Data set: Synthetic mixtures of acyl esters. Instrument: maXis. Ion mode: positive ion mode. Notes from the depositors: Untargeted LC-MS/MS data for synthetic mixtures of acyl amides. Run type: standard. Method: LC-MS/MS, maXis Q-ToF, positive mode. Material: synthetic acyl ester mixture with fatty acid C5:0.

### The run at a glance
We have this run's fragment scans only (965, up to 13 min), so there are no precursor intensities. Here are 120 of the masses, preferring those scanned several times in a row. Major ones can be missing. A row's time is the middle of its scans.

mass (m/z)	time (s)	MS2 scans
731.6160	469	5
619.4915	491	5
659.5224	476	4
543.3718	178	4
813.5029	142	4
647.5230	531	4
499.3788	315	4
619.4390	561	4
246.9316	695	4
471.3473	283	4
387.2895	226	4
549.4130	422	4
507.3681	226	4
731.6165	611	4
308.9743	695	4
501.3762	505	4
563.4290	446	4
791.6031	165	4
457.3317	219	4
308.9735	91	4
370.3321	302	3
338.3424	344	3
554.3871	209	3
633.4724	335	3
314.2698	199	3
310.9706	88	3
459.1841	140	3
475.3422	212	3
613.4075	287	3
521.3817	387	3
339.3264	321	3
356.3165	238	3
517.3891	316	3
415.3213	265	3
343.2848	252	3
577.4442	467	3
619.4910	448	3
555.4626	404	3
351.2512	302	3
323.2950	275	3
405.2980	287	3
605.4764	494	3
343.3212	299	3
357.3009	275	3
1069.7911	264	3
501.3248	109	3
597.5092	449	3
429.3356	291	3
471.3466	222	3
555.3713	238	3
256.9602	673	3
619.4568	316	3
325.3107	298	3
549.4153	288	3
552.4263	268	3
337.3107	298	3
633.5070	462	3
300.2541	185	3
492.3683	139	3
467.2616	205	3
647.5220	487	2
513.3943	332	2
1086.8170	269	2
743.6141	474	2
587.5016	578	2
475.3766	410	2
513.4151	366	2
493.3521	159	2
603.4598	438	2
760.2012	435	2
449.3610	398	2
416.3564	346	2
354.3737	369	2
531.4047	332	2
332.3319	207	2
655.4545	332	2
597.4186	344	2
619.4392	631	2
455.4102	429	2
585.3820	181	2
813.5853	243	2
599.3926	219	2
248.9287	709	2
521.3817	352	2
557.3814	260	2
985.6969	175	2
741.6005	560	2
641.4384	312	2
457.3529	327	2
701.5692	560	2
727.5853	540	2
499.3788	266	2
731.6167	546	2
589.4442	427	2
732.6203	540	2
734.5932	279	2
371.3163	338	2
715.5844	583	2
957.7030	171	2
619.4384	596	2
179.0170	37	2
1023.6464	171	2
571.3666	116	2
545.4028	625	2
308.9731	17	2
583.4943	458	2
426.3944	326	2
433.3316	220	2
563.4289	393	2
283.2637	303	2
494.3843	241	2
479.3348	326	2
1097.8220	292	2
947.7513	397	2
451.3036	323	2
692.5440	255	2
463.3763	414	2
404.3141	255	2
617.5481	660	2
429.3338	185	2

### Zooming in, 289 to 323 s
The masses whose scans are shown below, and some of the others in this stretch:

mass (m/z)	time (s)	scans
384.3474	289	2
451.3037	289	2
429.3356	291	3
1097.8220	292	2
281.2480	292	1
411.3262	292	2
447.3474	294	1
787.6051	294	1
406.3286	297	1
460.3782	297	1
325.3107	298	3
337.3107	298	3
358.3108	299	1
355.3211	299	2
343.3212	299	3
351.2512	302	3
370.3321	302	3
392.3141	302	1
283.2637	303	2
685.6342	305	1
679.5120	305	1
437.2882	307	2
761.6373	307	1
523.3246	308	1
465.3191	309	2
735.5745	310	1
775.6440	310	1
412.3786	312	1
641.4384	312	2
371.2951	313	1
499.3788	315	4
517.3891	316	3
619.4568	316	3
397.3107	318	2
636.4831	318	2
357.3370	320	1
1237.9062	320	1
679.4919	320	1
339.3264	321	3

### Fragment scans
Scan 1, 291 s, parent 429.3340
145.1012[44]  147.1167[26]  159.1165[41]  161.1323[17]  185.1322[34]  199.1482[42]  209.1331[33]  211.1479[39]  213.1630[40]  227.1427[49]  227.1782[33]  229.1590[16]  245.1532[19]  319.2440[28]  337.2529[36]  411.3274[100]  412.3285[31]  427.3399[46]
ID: C28H45O3+; most likely C28H48O5 as [M+H-2H2O]+. No structure assigned. Confidence 0.82. Class: Steroids and steroid derivatives.
Peaks: 245.1532: C16H21O2+ loss of C12H24O; 229.1590: C16H21O+; 227.1782: C17H23+; 227.1427: C16H19O+; 213.1630: C16H21+; 211.1479: C16H19+; 209.1331: C16H17+; 199.1482: C15H19+; 185.1322: C14H17+; 161.1323: C12H17+; 159.1165: C12H15+; 147.1167: C11H15+; 145.1012: C11H13+
Candidates for C28H48O5 [M+H-2H2O]+, with the chance of each: 0.07 CC(CCC(=O)OC(C)(C)C)C1CCC2C3C(O)CC4CC(O)CCC4(C)C3CC(O)C12C; 0.06 CC(C)COC(=O)CCC(C)C1CCC2C3C(O)CC4CC(O)CCC4(C)C3CC(O)C12C; 0.87 other

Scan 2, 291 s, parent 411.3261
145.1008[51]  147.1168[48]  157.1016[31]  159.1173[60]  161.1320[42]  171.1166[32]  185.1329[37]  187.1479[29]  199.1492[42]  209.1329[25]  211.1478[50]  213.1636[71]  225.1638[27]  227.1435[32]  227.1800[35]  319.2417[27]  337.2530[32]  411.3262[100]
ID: Ion formula C28H43O2+; adduct and structure open. Another ion of the same compound would help confirm this. Confidence 0.96.
Peaks: 411.3262: C28H43O2+ (precursor); 337.2530: C24H33O+ loss of C4H10O; 227.1800: C17H23+ loss of C11H20O2; 227.1435: C16H19O+ loss of C12H24O; 225.1638: C17H21+ loss of C11H22O2; 213.1636: C16H21+ loss of C12H22O2; 211.1478: C16H19+; 209.1329: C16H17+; 187.1479: C14H19+; 185.1329: C14H17+; 171.1166: C13H15+; 161.1320: C12H17+; 159.1173: C12H15+; 157.1016: C12H13+; 147.1168: C11H15+; 145.1008: C11H13+

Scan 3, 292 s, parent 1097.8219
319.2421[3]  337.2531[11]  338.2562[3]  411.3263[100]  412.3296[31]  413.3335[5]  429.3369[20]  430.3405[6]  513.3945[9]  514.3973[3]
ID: C66H113O12+; most likely C33H56O6 as [2M+H]+. No structure assigned. Another ion of the same compound would help confirm this. Confidence 0.84.
Peaks: 513.3945: C33H53O4+; 429.3369: C28H45O3+; 411.3263: C28H43O2+; 337.2531: C24H33O+

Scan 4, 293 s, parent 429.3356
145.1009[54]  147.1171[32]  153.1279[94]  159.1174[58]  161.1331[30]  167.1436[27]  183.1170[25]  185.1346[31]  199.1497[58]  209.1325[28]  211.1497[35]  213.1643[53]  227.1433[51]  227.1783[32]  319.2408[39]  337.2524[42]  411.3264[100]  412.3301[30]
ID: Ion formula C28H45O3+; adduct and structure open. This scan alone may not settle the call. Confidence 0.94.
Peaks: 411.3264: C28H43O2+ loss of H2O; 227.1783: C17H23+; 227.1433: C16H19O+; 213.1643: C16H21+; 209.1325: C16H17+; 183.1170: C14H15+; 167.1436: C11H19O+; 161.1331: C12H17+; 159.1174: C12H15+; 153.1279: C10H17O+; 147.1171: C11H15+; 145.1009: C11H13+

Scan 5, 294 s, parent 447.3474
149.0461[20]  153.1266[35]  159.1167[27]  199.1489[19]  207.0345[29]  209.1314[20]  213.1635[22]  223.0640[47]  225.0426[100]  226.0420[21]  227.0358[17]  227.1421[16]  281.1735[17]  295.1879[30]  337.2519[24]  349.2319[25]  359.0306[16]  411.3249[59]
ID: Ion formula probably C28H47O4+.

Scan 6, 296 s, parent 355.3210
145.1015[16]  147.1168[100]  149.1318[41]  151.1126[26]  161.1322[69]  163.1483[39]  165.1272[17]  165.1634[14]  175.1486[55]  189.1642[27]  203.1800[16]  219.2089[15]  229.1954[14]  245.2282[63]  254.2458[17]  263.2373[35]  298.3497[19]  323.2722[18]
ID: C22H43O3+; most likely C22H42O3 as [M+H]+. No structure assigned. Confidence 0.95.
Peaks: 189.1642: C14H21+; 175.1486: C13H19+; 165.1634: C12H21+ loss of C10H22O3; 165.1272: C11H17O+; 163.1483: C12H19+; 161.1322: C12H17+; 149.1318: C11H17+; 147.1168: C11H15+; 145.1015: C11H13+

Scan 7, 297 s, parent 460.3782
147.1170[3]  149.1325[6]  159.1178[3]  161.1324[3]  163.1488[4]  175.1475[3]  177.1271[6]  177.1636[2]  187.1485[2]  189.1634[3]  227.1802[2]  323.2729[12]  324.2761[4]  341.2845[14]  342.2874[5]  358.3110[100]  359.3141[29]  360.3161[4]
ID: Ion formula C29H50NO3+; adduct and structure open. Confidence 0.90.
Peaks: 358.3110: C24H40NO+ loss of C5H10O2; 341.2845: C24H37O+ loss of C5H13NO2; 177.1271: C12H17O+; 163.1488: C12H19+; 149.1325: C11H17+

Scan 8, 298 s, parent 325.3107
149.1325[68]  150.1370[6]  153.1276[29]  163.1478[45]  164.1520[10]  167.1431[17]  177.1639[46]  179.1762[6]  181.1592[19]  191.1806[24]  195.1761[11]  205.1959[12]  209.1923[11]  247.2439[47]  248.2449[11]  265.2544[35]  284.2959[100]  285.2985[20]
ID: Ion formula C21H41O2+; adduct and structure open. Another ion of the same compound would help confirm this.

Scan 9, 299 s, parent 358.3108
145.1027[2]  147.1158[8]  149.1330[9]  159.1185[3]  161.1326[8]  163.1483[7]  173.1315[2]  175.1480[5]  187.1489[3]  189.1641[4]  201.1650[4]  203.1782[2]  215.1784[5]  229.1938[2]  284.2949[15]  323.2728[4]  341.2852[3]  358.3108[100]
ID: Ion formula probably C24H40NO+. Confidence 0.86.
Peaks: 358.3108: C24H40NO+ (precursor); 323.2728: C24H35+ loss of H2O + NH3; 229.1938: C17H25+ loss of C7H15NO; 215.1784: C16H23+ loss of C8H17NO; 203.1782: C15H23+ loss of C9H17NO; 189.1641: C14H21+ loss of C10H19NO; 175.1480: C13H19+ loss of C11H21NO; 173.1315: C13H17+ loss of C11H23NO; 163.1483: C12H19+ loss of C12H21NO; 161.1326: C12H17+ loss of C12H23NO; 149.1330: C11H17+; 147.1158: C11H15+
Candidates, with the chance of each: 0.10 CC(CCC(N)=O)C1CCC2C3CCC4CC(O)CCC4(C)C3CCC12C as [M+H-H2O]+; 0.05 C=CCC(C)(N)C1CCC2C3CC=C4CC(O)CCC4(C)C3CCC21C as [M+H]+; 0.85 other

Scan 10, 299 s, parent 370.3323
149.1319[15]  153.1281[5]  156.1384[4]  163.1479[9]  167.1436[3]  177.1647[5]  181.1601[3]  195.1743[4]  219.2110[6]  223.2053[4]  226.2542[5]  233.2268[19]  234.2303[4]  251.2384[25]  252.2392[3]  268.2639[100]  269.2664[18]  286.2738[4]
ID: Ion formula C22H44NO3+; adduct and structure open. This scan alone may not settle the call. Confidence 0.94.
Peaks: 286.2738: C17H36NO2+ loss of C5H8O; 268.2639: C17H34NO+ loss of C5H10O2; 163.1479: C12H19+; 153.1281: C10H17O+; 149.1319: C11H17+

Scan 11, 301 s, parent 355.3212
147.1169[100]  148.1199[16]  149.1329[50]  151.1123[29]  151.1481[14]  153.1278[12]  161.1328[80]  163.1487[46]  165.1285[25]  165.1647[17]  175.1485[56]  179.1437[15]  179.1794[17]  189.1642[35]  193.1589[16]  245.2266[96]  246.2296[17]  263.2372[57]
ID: C22H43O3+; most likely C22H42O3 as [M+H]+. No structure assigned. This scan alone may not settle the call. Confidence 0.75.
Peaks: 193.1589: C13H21O+; 189.1642: C14H21+; 179.1794: C13H23+ loss of C9H20O3; 175.1485: C13H19+; 163.1487: C12H19+; 161.1328: C12H17+; 153.1278: C10H17O+; 151.1481: C11H19+; 151.1123: C10H15O+; 149.1329: C11H17+; 147.1169: C11H15+

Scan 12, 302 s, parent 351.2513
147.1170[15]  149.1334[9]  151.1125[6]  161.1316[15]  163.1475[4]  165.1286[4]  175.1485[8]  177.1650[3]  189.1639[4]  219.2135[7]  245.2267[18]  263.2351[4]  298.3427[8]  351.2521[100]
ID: By mass alone: 163.1475 C12H19+, 161.1316 C12H17+, 147.1170 C11H15+. Formula: undetermined. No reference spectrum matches.

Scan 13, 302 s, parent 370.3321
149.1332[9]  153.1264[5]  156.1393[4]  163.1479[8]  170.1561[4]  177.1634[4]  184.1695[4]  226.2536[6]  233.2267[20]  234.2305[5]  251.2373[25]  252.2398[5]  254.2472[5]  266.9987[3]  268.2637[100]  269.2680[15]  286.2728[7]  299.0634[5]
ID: C22H44NO3+; most likely C22H43NO3 as [M+H]+. No structure assigned. Confidence 0.79.
Peaks: 286.2728: C17H36NO2+ loss of C5H8O; 268.2637: C17H34NO+ loss of C5H10O2; 254.2472: C16H32NO+ loss of C6H12O2; 251.2373: C17H31O+ loss of C5H13NO2; 226.2536: C15H32N+ loss of C7H12O3; 184.1695: C11H22NO+ loss of C11H22O2; 177.1634: C13H21+; 163.1479: C12H19+; 153.1264: C10H17O+; 149.1332: C11H17+

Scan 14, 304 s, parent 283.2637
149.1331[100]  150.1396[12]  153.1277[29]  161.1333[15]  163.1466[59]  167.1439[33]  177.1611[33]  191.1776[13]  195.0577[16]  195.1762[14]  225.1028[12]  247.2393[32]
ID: Ion formula C18H35O2+; adduct and structure open. This scan alone may not settle the call.

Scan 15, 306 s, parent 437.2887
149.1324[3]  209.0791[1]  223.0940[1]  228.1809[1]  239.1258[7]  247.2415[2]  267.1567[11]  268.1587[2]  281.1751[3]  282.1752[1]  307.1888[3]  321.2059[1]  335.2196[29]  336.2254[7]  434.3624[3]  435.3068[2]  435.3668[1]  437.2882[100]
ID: Ion formula probably C23H42NaO6+. This scan alone may not settle the call. Confidence 0.61.
Peaks: 437.2882: C23H42NaO6+ (precursor); 307.1888: C16H28NaO4+ loss of C7H14O2; 281.1751: C16H25O4+; 267.1567: C13H24NaO4+ loss of C10H18O2; 247.2415: C18H31+ loss of C5H11NaO6; 239.1258: C11H20NaO4+ loss of C12H22O2; 149.1324: C11H17+

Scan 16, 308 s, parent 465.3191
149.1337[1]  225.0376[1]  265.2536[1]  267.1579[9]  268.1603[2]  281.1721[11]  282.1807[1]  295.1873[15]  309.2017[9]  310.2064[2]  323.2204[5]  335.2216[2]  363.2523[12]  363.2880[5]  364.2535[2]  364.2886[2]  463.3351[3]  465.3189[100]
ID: Ion formula probably C25H46NaO6+. This scan alone may not settle the call. Confidence 0.70.
Peaks: 465.3189: C25H46NaO6+ (precursor); 363.2523: C22H35O4+; 323.2204: C19H31O4+; 309.2017: C16H30NaO4+ loss of C9H16O2; 295.1873: C15H28NaO4+ loss of C10H18O2; 281.1721: C14H26NaO4+ loss of C11H20O2; 267.1579: C15H23O4+

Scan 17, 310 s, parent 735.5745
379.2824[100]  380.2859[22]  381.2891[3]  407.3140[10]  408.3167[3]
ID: Ion formula C42H80NaO8+; adduct and structure open. Confidence 0.95. Class: Glycerolipids.

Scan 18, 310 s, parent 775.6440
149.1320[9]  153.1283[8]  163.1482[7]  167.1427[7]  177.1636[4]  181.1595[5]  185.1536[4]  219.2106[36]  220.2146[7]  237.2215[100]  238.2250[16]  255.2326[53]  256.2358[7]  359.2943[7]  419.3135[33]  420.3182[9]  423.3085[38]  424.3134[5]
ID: By mass alone: 167.1427 C11H19O+, 163.1482 C12H19+, 149.1320 C11H17+. Formula: undetermined. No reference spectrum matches.

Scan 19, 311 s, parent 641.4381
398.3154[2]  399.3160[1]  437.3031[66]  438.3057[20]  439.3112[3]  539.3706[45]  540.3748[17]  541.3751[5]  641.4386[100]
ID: C37H62NaO7+; most likely C37H62O7 as [M+Na]+. No structure assigned. This scan alone may not settle the call. Confidence 0.75.
Peaks: 641.4386: C37H62NaO7+ (precursor); 437.3031: C27H42NaO3+

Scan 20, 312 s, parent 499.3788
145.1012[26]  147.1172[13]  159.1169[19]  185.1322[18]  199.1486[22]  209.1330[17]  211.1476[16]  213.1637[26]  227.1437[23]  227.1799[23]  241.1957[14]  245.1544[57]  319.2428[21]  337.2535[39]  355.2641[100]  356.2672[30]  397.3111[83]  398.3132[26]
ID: Tentatively CCCCCCCC(=O)OC1CCC2(C)C(C1)CC(O)C1C2CC(O)C2(C)C(C(C)CCC(=O)O)CCC12 or a related isomer (C32H54O6, [M+H-2H2O]+). Confidence 0.50. Class: Steroids and steroid derivatives.
Peaks: 397.3111: C27H41O2+ loss of C5H10O2; 355.2641: C24H35O2+ loss of C8H16O2; 337.2535: C24H33O+ loss of C8H18O3; 241.1957: C18H25+; 227.1799: C17H23+; 227.1437: C16H19O+; 213.1637: C16H21+; 211.1476: C16H19+; 209.1330: C16H17+; 199.1486: C15H19+; 185.1322: C14H17+; 159.1169: C12H15+; 147.1172: C11H15+; 145.1012: C11H13+
Candidates for C32H54O6 [M+H-2H2O]+, with the chance of each: 0.18 CCCCCCCC(=O)OC1CCC2(C)C(C1)CC(O)C1C2CC(O)C2(C)C(C(C)CCC(=O)O)CCC12; 0.82 other

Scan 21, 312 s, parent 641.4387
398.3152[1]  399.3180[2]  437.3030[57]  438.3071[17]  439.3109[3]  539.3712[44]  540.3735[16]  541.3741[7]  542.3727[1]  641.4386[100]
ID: C37H62NaO7+; most likely C37H62O7 as [M+Na]+. No structure assigned. Confidence 0.84. Class: Steroids and steroid derivatives. This scan alone may not settle the call.
Peaks: 641.4386: C37H62NaO7+ (precursor); 437.3030: C27H42NaO3+

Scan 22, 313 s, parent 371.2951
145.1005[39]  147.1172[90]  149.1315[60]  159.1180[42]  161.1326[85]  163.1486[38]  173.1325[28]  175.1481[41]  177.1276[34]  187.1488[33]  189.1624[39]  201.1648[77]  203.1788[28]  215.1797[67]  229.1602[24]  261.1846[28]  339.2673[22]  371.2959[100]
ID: Tentatively COC(=O)CCC(C)C1CCC2C3C(O)CC4CC(O)CCC4(C)C3CCC12C or a related isomer (C25H42O4, [M+H-2H2O]+). Confidence 0.50. Class: Steroids and steroid derivatives.
Peaks: 371.2959: C25H39O2+ (precursor); 339.2673: C24H35O+ loss of CH4O; 261.1846: C17H25O2+ loss of C8H14; 215.1797: C16H23+ loss of C9H16O2; 203.1788: C15H23+ loss of C10H16O2; 189.1624: C14H21+ loss of C11H18O2; 177.1276: C12H17O+ loss of C13H22O; 175.1481: C13H19+ loss of C12H20O2; 173.1325: C13H17+ loss of C12H22O2; 163.1486: C12H19+; 161.1326: C12H17+; 149.1315: C11H17+; 147.1172: C11H15+; 145.1005: C11H13+

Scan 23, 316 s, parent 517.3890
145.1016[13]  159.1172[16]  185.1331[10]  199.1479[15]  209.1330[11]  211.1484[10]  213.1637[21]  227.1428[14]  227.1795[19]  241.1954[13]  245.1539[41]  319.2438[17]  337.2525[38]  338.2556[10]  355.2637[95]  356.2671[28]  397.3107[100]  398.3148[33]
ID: Elutes with scan 20, and the two masses fit one molecule, C32H54O6, as [M+H-2H2O]+ there and [M+H-H2O]+ here. So this ion is probably C32H53O5+.
Peaks: 397.3107: C27H41O2+ loss of C5H12O3; 355.2637: C24H35O2+ loss of C8H18O3; 245.1539: C16H21O2+; 241.1954: C18H25+; 227.1795: C17H23+; 227.1428: C16H19O+; 213.1637: C16H21+; 211.1484: C16H19+; 209.1330: C16H17+; 199.1479: C15H19+; 185.1331: C14H17+; 159.1172: C12H15+; 145.1016: C11H13+
Candidates for C32H54O6 [M+H-H2O]+, with the chance of each: 0.15 CCCCCCCC(=O)OC1CCC2(C)C(C1)CC(O)C1C2CC(O)C2(C)C(C(C)CCC(=O)O)CCC12; 0.03 CCC(C)C(=O)OC1CCC2(C)C(C1)CC(O)C1C2CC(O)C2(C)C(C(C)CCC(=O)OC(C)C)CCC12 (in silico); 0.82 other

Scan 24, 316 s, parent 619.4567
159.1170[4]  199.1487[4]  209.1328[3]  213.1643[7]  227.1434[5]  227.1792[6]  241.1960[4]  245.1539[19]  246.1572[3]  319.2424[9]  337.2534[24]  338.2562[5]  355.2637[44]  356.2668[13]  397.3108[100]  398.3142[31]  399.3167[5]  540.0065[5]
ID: Comes out with scan 19, and the two masses fit one molecule, C37H62O7, as [M+Na]+ there and [M+H]+ here. So this ion is probably C37H63O7+.
Peaks: 397.3108: C27H41O2+; 355.2637: C24H35O2+; 337.2534: C24H33O+; 319.2424: C24H31+; 245.1539: C16H21O2+; 227.1792: C17H23+; 227.1434: C16H19O+; 213.1643: C16H21+; 199.1487: C15H19+

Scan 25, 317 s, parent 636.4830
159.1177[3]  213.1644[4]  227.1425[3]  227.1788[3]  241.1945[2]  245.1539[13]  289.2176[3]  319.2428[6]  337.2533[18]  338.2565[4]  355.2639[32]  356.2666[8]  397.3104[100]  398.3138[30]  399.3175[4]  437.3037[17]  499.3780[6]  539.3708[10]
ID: Ion formula probably C37H66NO7+. Another ion of the same compound would help confirm this. Some main peaks are unassigned, so the spectrum may be mixed.

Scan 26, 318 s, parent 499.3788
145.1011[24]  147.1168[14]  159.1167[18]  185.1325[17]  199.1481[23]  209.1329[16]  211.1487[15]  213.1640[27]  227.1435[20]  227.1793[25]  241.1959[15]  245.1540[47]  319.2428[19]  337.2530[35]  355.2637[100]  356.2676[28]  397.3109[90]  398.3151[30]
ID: Tentatively CCCCCCCC(=O)OC1CCC2(C)C(C1)CC(O)C1C2CC(O)C2(C)C(C(C)CCC(=O)O)CCC12 or a related isomer (C32H54O6, [M+H-2H2O]+). Confidence 0.50. Class: Steroids and steroid derivatives.
Peaks: 397.3109: C27H41O2+ loss of C5H10O2; 355.2637: C24H35O2+ loss of C8H16O2; 337.2530: C24H33O+ loss of C8H18O3; 245.1540: C16H21O2+; 227.1793: C17H23+; 227.1435: C16H19O+; 213.1640: C16H21+; 211.1487: C16H19+; 209.1329: C16H17+; 199.1481: C15H19+; 185.1325: C14H17+; 159.1167: C12H15+; 147.1168: C11H15+; 145.1011: C11H13+
Candidates for C32H54O6 [M+H-2H2O]+, with the chance of each: 0.18 CCCCCCCC(=O)OC1CCC2(C)C(C1)CC(O)C1C2CC(O)C2(C)C(C(C)CCC(=O)O)CCC12; 0.82 other

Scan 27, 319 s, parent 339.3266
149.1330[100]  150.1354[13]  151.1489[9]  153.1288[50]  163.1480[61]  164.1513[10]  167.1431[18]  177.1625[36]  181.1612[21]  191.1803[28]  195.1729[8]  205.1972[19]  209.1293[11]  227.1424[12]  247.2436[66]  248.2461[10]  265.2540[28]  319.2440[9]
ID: Ion formula C22H43O2+; adduct and structure open. This scan alone may not settle the call.

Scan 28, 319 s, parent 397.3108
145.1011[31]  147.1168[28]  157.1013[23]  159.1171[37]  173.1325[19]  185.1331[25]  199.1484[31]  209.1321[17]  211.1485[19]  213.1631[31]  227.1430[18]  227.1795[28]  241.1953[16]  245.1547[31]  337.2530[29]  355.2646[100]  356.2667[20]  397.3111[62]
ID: Ion formula probably C27H41O2+. Confidence 0.50.
Peaks: 397.3111: C27H41O2+ (precursor); 337.2530: C24H33O+ loss of C3H8O; 241.1953: C18H25+ loss of C9H16O2; 227.1795: C17H23+ loss of C10H18O2; 227.1430: C16H19O+ loss of C11H22O; 213.1631: C16H21+ loss of C11H20O2; 211.1485: C16H19+ loss of C11H22O2; 209.1321: C16H17+ loss of C11H24O2; 199.1484: C15H19+ loss of C12H22O2; 173.1325: C13H17+; 159.1171: C12H15+; 157.1013: C12H13+; 147.1168: C11H15+; 145.1011: C11H13+

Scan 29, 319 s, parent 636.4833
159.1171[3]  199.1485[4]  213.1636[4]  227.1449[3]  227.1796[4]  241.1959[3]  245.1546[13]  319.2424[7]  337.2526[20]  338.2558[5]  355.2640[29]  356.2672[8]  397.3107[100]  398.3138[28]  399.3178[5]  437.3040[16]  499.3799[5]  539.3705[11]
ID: Ion formula probably C37H66NO7+. Another ion of the same compound would help confirm this. Some main peaks are unassigned, so the spectrum may be mixed.

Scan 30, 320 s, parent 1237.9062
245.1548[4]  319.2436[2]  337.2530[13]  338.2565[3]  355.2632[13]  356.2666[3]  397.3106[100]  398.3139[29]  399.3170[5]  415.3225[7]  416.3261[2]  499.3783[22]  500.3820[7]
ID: C74H125O14+; most likely C37H62O7 as [2M+H]+. No structure assigned. Confidence 0.86. Class: Steroids and steroid derivatives. Another ion of the same compound would help confirm this.
Peaks: 499.3783: C32H51O4+; 397.3106: C27H41O2+; 355.2632: C24H35O2+; 337.2530: C24H33O+

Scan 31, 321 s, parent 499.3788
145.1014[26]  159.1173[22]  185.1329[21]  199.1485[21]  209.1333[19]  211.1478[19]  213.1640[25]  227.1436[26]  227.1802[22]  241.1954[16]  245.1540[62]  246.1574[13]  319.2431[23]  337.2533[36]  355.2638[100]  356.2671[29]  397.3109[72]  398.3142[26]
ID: Tentatively CCCCCCCC(=O)OC1CCC2(C)C(C1)CC(O)C1C2CC(O)C2(C)C(C(C)CCC(=O)O)CCC12 or a related isomer (C32H54O6, [M+H-2H2O]+). Confidence 0.50. Class: Steroids and steroid derivatives.
Peaks: 397.3109: C27H41O2+ loss of C5H10O2; 355.2638: C24H35O2+ loss of C8H16O2; 337.2533: C24H33O+ loss of C8H18O3; 245.1540: C16H21O2+; 241.1954: C18H25+; 227.1436: C16H19O+; 213.1640: C16H21+; 211.1478: C16H19+; 199.1485: C15H19+; 185.1329: C14H17+; 159.1173: C12H15+; 145.1014: C11H13+
Candidates for C32H54O6 [M+H-2H2O]+, with the chance of each: 0.18 CCCCCCCC(=O)OC1CCC2(C)C(C1)CC(O)C1C2CC(O)C2(C)C(C(C)CCC(=O)O)CCC12; 0.82 other

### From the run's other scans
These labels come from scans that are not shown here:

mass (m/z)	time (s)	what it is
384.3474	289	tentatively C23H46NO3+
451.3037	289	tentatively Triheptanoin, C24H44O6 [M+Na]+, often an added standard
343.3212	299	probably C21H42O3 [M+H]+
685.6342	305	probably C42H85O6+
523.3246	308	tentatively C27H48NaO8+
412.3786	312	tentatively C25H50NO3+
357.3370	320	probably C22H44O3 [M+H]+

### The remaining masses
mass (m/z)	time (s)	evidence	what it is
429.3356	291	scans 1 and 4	probably C28H48O5 [M+H-2H2O]+
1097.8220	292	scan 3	probably C33H56O6 [2M+H]+
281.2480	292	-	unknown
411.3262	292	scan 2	probably C28H43O2+
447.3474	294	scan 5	tentatively C28H47O4+
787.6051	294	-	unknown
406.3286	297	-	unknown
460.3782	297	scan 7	C29H50NO3+
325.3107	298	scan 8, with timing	probably [M+H-H2O]+ of the molecule that gives 343.3212 (C21H42O3)
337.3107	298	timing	probably [M+H-H2O]+ of the molecule that gives 355.3211 (C22H42O3)
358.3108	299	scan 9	tentatively C24H40NO+
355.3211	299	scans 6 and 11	probably C22H42O3 [M+H]+
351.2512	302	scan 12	unknown
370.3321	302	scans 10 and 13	probably C22H43NO3 [M+H]+
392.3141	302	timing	probably [M+Na]+ of the molecule that gives 370.3321 (C22H43NO3)
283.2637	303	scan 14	probably C18H35O2+
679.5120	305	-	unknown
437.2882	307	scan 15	tentatively C23H42NaO6+
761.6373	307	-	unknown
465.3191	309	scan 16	tentatively C25H46NaO6+
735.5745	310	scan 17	C42H80NaO8+
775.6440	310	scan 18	unknown
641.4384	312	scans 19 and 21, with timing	probably [M+Na]+ of the molecule that gives 619.4568 (C37H62O7)
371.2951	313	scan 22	tentatively COC(=O)CCC(C)C1CCC2C3C(O)CC4CC(O)CCC4(C)C3CCC12C or an isomer, C25H42O4 [M+H-2H2O]+
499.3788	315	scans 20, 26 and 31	tentatively CCCCCCCC(=O)OC1CCC2(C)C(C1)CC(O)C1C2CC(O)C2(C)C(C(C)CCC(=O)O)CCC12 or an isomer, C32H54O6 [M+H-2H2O]+
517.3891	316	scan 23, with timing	probably [M+H-H2O]+ of the molecule that gives 499.3788 (C32H54O6)
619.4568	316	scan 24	probably C37H62O7 [M+H]+
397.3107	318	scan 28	tentatively C27H41O2+
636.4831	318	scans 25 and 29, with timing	probably [M+NH4]+ of the molecule that gives 619.4568 (C37H62O7)
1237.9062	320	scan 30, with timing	probably [2M+H]+ of the molecule that gives 619.4568 (C37H62O7)
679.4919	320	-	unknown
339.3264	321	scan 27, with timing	probably [M+H-H2O]+ of the molecule that gives 357.3370 (C22H44O3)

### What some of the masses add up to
- At 299 s, 2 masses probably come from one molecule, C22H42O3: 355.3211 [M+H]+ and 337.3107 [M+H-H2O]+.
- At 299 s, 2 masses probably come from one molecule, C21H42O3: 343.3212 [M+H]+ and 325.3107 [M+H-H2O]+.
- At 302 s, 2 masses probably come from one molecule, C22H43NO3: 370.3321 [M+H]+ and 392.3141 [M+Na]+.
- At 315 s, 2 masses probably come from one molecule, tentatively CCCCCCCC(=O)OC1CCC2(C)C(C1)CC(O)C1C2CC(O)C2(C)C(C(C)CCC(=O)O)CCC12 or an isomer (C32H54O6): 499.3788 [M+H-2H2O]+ and 517.3891 [M+H-H2O]+.
- At 316 s, 4 masses probably come from one molecule, C37H62O7: 619.4568 [M+H]+, 641.4384 [M+Na]+, 636.4831 [M+NH4]+ and 1237.9062 [2M+H]+.
- At 320 s, 2 masses probably come from one molecule, C22H44O3: 357.3370 [M+H]+ and 339.3264 [M+H-H2O]+.